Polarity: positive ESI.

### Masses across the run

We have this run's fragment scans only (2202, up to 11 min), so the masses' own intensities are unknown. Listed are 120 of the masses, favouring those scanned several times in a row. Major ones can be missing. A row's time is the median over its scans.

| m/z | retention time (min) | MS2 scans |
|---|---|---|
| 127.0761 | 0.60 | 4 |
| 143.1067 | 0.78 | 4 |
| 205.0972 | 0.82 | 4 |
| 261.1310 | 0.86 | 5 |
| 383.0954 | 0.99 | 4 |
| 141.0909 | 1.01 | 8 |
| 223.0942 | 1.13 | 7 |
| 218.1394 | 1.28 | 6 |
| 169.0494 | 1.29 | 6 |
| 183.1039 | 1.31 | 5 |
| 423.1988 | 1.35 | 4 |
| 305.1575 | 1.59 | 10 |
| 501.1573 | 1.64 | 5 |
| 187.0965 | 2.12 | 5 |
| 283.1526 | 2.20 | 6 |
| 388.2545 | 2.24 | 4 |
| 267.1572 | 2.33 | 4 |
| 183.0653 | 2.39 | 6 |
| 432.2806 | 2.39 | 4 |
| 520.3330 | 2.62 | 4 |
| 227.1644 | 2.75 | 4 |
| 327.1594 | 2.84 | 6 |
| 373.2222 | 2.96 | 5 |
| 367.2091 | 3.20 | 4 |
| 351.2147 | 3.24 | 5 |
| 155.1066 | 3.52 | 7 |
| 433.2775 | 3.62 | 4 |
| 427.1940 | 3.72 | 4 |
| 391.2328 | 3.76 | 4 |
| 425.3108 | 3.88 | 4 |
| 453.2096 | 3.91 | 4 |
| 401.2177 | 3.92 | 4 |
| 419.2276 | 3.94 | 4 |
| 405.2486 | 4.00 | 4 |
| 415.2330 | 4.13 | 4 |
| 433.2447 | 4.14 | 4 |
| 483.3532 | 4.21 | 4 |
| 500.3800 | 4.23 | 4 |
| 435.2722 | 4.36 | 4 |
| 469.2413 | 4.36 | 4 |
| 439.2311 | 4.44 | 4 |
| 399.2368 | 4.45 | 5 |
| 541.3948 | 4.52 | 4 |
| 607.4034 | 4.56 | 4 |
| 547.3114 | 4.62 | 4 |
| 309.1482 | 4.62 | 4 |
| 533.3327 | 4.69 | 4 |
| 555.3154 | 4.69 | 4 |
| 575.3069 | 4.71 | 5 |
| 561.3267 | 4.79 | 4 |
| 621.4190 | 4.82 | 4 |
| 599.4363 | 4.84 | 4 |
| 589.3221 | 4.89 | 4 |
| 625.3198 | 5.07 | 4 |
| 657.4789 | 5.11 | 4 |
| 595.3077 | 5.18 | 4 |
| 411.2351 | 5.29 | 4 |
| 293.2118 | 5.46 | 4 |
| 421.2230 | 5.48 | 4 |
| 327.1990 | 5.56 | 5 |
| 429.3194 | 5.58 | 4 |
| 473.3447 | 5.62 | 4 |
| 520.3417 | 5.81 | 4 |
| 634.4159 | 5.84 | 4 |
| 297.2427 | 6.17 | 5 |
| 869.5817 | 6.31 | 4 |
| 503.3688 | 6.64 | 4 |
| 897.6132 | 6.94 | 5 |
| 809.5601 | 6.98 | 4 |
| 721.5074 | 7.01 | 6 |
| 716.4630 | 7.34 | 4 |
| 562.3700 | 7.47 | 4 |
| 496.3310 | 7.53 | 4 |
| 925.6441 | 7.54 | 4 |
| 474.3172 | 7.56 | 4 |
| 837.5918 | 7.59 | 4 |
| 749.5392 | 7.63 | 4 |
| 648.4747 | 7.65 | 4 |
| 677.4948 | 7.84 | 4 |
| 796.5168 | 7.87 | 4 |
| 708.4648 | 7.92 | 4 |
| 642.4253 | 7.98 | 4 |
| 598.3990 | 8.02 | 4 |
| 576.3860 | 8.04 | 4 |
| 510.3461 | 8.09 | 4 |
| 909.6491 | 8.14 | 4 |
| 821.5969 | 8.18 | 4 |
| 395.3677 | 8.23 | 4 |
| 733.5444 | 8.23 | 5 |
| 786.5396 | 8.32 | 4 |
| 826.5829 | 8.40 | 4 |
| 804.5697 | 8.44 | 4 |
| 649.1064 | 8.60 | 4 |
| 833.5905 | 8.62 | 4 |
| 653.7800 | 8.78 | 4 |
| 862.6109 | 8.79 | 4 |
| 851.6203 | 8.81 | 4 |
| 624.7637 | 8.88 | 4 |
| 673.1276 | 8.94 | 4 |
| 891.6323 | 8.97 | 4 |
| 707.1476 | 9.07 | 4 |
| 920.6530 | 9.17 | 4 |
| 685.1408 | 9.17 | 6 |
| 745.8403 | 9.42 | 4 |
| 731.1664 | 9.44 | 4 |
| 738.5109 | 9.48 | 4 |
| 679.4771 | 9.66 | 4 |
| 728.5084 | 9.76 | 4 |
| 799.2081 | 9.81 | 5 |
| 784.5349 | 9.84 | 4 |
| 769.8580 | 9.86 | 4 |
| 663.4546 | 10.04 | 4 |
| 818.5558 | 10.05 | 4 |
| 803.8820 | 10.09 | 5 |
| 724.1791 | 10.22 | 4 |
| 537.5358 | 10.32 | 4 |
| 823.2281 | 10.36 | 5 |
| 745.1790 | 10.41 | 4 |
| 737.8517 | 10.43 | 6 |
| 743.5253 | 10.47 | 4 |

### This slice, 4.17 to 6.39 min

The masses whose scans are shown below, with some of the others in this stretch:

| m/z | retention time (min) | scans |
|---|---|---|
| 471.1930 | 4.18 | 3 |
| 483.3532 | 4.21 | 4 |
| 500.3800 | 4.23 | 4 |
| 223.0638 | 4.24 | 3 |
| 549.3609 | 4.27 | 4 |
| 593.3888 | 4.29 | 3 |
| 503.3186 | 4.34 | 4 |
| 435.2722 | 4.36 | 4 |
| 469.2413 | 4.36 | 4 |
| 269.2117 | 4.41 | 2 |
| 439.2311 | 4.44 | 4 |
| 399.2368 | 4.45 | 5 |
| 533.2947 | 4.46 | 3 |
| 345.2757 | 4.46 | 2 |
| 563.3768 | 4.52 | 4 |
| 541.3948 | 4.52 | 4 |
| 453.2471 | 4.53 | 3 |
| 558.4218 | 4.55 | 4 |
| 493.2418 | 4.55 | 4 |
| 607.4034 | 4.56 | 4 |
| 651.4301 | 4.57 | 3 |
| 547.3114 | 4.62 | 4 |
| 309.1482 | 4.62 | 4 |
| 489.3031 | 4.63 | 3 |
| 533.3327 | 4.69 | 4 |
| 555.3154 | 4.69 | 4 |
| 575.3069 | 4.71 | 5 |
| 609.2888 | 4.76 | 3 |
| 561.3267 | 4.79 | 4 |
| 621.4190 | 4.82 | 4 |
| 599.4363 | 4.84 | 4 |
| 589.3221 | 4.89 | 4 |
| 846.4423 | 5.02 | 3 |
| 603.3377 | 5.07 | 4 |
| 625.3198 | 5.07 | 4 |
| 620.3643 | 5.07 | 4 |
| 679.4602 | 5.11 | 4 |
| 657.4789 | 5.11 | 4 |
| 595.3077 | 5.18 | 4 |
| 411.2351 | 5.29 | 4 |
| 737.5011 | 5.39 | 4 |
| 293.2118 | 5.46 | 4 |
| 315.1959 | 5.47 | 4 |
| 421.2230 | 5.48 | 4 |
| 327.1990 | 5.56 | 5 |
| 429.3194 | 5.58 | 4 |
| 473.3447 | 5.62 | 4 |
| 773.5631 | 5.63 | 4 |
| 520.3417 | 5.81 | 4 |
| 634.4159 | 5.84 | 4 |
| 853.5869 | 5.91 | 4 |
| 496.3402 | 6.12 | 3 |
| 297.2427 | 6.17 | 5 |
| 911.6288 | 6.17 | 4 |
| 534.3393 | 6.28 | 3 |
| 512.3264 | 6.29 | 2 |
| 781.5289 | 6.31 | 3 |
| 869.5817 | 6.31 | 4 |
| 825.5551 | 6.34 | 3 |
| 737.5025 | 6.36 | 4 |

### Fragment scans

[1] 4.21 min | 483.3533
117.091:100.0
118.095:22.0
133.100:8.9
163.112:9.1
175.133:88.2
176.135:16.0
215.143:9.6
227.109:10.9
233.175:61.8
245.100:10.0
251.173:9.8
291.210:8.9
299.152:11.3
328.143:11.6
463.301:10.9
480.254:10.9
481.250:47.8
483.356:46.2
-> [M+H]+ of C24H50O9, probably PPG (8), CC(O)COC(C)COC(C)COC(C)COC(C)COC(C)COC(C)COC(C)CO.
Structure candidates for C24H50O9 [M+H]+, most likely first: 82% PPG (8), CC(O)COC(C)COC(C)COC(C)COC(C)COC(C)COC(C)COC(C)CO; 4% CC(O)COC(C)COC(C)COC(C)COCC(C)OCC(C)OCC(C)OCC(C)O; 14% something else
Peak formulas, by exact mass: 483.356 precursor; 233.175 C12H25O4+; 215.143 C15H19O+; 175.133 C9H19O3+; 163.112 C11H15O+; 133.100 C10H13+; 117.091 C6H13O2+

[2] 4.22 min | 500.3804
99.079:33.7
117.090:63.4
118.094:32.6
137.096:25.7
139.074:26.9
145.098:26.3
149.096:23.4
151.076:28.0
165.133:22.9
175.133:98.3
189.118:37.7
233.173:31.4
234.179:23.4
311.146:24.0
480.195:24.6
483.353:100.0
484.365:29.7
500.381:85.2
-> Appears at about the same time as scan 1, and together they fit one molecule, C24H50O9, as [M+H]+ there and [M+NH4]+ here. So this ion is probably C24H54NO9+.

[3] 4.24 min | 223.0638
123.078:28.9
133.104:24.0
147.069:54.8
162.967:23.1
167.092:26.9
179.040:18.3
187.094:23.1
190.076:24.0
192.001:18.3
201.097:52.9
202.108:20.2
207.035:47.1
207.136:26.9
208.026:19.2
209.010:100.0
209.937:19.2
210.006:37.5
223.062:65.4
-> Reads as siloxane background ion. A better scan would help confirm this.

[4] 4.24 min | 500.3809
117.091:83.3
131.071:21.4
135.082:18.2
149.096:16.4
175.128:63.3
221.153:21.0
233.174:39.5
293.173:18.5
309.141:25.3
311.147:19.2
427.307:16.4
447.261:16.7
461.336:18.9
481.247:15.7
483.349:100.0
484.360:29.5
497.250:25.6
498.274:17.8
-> Appears at about the same time as scan 1, and the two masses fit one molecule, C24H50O9, as [M+H]+ there and [M+NH4]+ here. Going by this scan only: Small ions: 149.096 C10H13O+, 117.091 C6H13O2+. No formula scored well. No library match.

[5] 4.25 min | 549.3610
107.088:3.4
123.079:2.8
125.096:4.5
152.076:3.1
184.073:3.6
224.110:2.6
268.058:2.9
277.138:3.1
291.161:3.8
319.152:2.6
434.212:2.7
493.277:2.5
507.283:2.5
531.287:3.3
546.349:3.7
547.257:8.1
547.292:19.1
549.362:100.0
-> Small ions: 125.096 C8H13O+. No formula scored well. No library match.

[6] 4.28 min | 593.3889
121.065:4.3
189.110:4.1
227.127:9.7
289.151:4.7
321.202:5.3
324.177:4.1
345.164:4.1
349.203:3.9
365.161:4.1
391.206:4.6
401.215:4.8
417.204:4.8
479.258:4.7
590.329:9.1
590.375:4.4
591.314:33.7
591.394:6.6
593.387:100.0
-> Small ions: 121.065 C8H9O+. No formula scored well. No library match.

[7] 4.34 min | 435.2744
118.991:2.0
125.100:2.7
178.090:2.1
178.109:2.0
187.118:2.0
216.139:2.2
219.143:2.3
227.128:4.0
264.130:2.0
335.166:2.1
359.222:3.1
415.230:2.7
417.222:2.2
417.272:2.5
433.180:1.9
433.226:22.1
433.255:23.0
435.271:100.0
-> Ion formula probably C25H39O6+. A better scan would help confirm this.

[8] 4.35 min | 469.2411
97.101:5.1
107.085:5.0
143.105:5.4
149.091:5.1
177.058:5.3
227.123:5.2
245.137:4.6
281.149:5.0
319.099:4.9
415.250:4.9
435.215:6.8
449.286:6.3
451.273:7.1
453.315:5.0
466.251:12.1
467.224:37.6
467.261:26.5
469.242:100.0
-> Ion formula probably C22H38NaO9+. This ion alone may not settle the call.

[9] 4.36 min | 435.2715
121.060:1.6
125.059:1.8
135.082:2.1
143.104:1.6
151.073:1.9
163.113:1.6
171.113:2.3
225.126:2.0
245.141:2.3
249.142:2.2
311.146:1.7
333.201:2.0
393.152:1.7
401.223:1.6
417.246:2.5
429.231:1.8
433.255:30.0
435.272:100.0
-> Ion formula probably C23H40NaO6+. A better scan would help confirm this.

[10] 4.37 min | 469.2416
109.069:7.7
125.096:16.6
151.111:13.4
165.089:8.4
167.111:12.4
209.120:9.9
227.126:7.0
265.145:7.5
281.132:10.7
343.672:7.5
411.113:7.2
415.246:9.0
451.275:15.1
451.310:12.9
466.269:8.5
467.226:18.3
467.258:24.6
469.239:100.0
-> Ion formula probably C23H34N4NaO5+. This ion alone may not settle the call.

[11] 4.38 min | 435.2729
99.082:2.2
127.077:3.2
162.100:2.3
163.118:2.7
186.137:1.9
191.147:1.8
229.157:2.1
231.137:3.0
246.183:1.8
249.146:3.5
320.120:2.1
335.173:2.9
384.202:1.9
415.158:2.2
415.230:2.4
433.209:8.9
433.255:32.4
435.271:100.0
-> Ion formula probably C23H40NaO6+. A better scan would help confirm this.

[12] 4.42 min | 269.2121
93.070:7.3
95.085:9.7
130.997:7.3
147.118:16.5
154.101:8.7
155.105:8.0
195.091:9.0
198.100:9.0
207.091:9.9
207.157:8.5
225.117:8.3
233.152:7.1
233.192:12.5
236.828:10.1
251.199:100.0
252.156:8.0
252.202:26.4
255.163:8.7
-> Composition C16H29O3+; not identified further. A better scan would help confirm this.

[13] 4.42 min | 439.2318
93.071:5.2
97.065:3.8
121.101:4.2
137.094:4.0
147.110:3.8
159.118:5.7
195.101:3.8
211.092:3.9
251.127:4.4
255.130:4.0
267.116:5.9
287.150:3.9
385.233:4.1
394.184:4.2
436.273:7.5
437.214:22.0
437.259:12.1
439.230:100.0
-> Small ions: 121.101 C9H13+, 97.065 C6H9O+. No formula scored well. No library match.

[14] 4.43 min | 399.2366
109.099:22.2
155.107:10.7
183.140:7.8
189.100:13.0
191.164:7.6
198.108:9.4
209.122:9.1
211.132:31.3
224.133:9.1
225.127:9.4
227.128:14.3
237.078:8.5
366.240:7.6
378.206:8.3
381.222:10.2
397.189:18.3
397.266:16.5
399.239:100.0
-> Ion formula probably C21H35O7+. A better scan would help confirm this.

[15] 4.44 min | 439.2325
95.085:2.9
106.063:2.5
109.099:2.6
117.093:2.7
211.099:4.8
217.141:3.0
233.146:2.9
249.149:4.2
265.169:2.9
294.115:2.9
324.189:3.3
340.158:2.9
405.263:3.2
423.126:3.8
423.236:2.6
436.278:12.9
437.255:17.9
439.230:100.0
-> Small ions: 95.085 C7H11+. No formula scored well. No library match.

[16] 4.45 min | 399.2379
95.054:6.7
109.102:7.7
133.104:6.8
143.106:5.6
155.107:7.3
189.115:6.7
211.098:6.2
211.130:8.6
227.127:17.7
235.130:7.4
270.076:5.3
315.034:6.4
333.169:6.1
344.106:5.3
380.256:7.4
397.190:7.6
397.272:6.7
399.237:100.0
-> Ion formula probably C21H35O7+. A better scan would help confirm this.

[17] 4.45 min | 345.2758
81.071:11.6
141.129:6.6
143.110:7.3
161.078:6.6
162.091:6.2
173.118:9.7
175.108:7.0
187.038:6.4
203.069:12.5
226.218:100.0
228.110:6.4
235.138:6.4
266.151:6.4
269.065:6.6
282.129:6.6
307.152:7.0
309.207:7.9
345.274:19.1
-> Ion formula probably C18H37N2O4+. A better scan would help confirm this.

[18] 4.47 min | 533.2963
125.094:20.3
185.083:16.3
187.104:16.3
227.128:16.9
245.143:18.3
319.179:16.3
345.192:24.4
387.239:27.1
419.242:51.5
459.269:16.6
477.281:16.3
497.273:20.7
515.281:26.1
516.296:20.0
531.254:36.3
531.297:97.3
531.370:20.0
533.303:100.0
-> Neutral losses: 2 H2O to 497.273, C6H10O4 to 387.239. No formula scored well. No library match.

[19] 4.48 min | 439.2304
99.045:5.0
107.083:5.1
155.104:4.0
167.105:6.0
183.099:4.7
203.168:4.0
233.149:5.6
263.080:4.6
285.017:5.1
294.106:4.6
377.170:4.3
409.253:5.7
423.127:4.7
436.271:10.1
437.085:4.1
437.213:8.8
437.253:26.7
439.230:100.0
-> No formula scored well. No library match.

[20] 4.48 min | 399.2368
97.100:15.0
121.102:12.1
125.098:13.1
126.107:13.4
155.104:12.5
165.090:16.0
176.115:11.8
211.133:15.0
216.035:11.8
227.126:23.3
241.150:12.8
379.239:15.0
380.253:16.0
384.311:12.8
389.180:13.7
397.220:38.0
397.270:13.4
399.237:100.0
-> Ion formula probably C21H35O7+. A better scan would help confirm this.

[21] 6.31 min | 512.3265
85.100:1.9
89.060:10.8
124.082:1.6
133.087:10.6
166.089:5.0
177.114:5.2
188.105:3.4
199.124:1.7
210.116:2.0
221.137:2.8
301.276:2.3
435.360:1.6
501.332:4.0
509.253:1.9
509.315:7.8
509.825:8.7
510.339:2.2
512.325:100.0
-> Small ions: 89.060 C4H9O2+, 85.100 C6H13+. No formula scored well. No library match.

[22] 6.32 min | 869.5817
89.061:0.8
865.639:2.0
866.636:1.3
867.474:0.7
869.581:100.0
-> Ion formula probably C42H86NaO16+. This ion alone may not settle the call.

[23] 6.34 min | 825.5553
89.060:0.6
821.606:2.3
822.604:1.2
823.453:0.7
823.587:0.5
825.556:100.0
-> Ion formula probably C40H82NaO15+. This ion alone may not settle the call.

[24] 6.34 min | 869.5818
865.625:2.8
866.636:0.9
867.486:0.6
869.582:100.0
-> Ion formula probably C42H86NaO16+. This ion alone may not settle the call.

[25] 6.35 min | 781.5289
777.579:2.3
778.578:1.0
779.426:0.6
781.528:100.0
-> Ion formula probably C38H78NaO14+. This ion alone may not settle the call.

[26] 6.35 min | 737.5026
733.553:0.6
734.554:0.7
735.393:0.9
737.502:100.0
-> Ion formula probably C36H74NaO13+. A better scan would help confirm this.

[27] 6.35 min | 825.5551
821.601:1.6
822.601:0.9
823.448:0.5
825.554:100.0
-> Ion formula probably C40H82NaO15+. This ion alone may not settle the call.

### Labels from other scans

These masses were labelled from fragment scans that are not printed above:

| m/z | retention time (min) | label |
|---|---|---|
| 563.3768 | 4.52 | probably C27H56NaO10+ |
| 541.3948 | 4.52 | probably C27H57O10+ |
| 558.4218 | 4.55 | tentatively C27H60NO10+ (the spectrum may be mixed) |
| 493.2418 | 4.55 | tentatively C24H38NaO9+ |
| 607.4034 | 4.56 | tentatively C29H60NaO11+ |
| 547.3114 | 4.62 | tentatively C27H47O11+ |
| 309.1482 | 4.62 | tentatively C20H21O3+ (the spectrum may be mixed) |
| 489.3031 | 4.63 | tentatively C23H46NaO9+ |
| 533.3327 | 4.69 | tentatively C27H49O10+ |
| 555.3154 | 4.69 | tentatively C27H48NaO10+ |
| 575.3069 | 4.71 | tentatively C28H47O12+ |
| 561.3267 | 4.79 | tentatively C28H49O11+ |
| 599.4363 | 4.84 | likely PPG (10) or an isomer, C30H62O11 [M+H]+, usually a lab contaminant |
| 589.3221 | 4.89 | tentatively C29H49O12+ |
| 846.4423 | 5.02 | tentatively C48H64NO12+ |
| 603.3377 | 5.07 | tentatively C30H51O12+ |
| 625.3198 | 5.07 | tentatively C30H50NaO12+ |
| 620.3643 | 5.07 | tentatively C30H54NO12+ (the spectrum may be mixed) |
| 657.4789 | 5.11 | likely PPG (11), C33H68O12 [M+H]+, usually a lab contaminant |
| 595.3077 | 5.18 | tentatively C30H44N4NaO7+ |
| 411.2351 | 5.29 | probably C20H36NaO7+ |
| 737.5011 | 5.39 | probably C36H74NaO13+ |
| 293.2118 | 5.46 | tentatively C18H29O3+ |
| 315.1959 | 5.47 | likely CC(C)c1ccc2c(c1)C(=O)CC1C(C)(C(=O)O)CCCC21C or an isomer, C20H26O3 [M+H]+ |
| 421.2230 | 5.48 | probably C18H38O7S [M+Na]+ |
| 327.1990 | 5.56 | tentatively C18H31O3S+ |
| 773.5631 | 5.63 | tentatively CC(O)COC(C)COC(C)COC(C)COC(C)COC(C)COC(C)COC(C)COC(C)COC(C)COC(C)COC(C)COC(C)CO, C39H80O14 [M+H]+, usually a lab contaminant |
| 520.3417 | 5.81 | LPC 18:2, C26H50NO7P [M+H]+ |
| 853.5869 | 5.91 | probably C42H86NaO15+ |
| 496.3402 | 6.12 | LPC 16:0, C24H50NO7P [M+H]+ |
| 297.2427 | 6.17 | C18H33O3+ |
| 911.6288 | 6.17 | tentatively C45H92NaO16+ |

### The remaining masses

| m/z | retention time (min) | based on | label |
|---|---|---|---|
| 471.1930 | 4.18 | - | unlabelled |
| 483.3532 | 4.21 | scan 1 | likely PPG (8), C24H50O9 [M+H]+, usually a lab contaminant |
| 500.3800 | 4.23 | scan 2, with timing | probably [M+NH4]+ of the molecule that gives 483.3532 (likely PPG (8)), usually a lab contaminant |
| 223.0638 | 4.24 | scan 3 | probably a siloxane background ion |
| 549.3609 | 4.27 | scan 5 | unlabelled |
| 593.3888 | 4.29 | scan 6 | unlabelled |
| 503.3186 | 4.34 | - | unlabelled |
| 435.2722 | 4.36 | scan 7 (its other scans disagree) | tentatively C25H39O6+ |
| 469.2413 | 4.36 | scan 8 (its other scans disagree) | tentatively C22H38NaO9+ |
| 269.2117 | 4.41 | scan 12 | probably C16H29O3+ |
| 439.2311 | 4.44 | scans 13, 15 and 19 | unlabelled |
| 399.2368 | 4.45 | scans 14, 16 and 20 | tentatively C21H35O7+ |
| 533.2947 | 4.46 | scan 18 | unlabelled |
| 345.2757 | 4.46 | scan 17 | tentatively C18H37N2O4+ |
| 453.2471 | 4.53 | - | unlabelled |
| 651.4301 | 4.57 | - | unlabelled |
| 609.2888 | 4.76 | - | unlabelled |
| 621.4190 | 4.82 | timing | probably [M+Na]+ of the molecule that gives 599.4363 (likely PPG (10) or an isomer), usually a lab contaminant |
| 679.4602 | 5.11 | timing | probably [M+Na]+ of the molecule that gives 657.4789 (likely PPG (11)), usually a lab contaminant |
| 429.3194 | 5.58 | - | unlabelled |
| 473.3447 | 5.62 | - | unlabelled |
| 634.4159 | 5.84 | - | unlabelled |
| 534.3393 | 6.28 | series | likely an ethoxylated polymer, one of a series with steps of C2H4O |
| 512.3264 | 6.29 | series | likely an ethoxylated polymer, one of a series with steps of C2H4O |
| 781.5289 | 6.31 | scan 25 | tentatively C38H78NaO14+, in a PEG-type series, so probably a contaminant |
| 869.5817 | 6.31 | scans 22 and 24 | tentatively C42H86NaO16+, in a PEG-type series, so probably a contaminant |
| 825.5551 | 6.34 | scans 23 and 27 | tentatively C40H82NaO15+, in a PEG-type series, so probably a contaminant |
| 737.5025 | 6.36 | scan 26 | tentatively C36H74NaO13+, in a PEG-type series, so probably a contaminant |

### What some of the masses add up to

- At 4.21 min, 2 masses probably come from one molecule, likely PPG (8) (C24H50O9), usually a lab contaminant: 483.3532 [M+H]+ and 500.3800 [M+NH4]+.
- At 4.84 min, 2 masses probably come from one molecule, likely PPG (10) or an isomer (C30H62O11), usually a lab contaminant: 599.4363 [M+H]+ and 621.4190 [M+Na]+.
- At 5.11 min, 2 masses probably come from one molecule, likely PPG (11) (C33H68O12), usually a lab contaminant: 657.4789 [M+H]+ and 679.4602 [M+Na]+.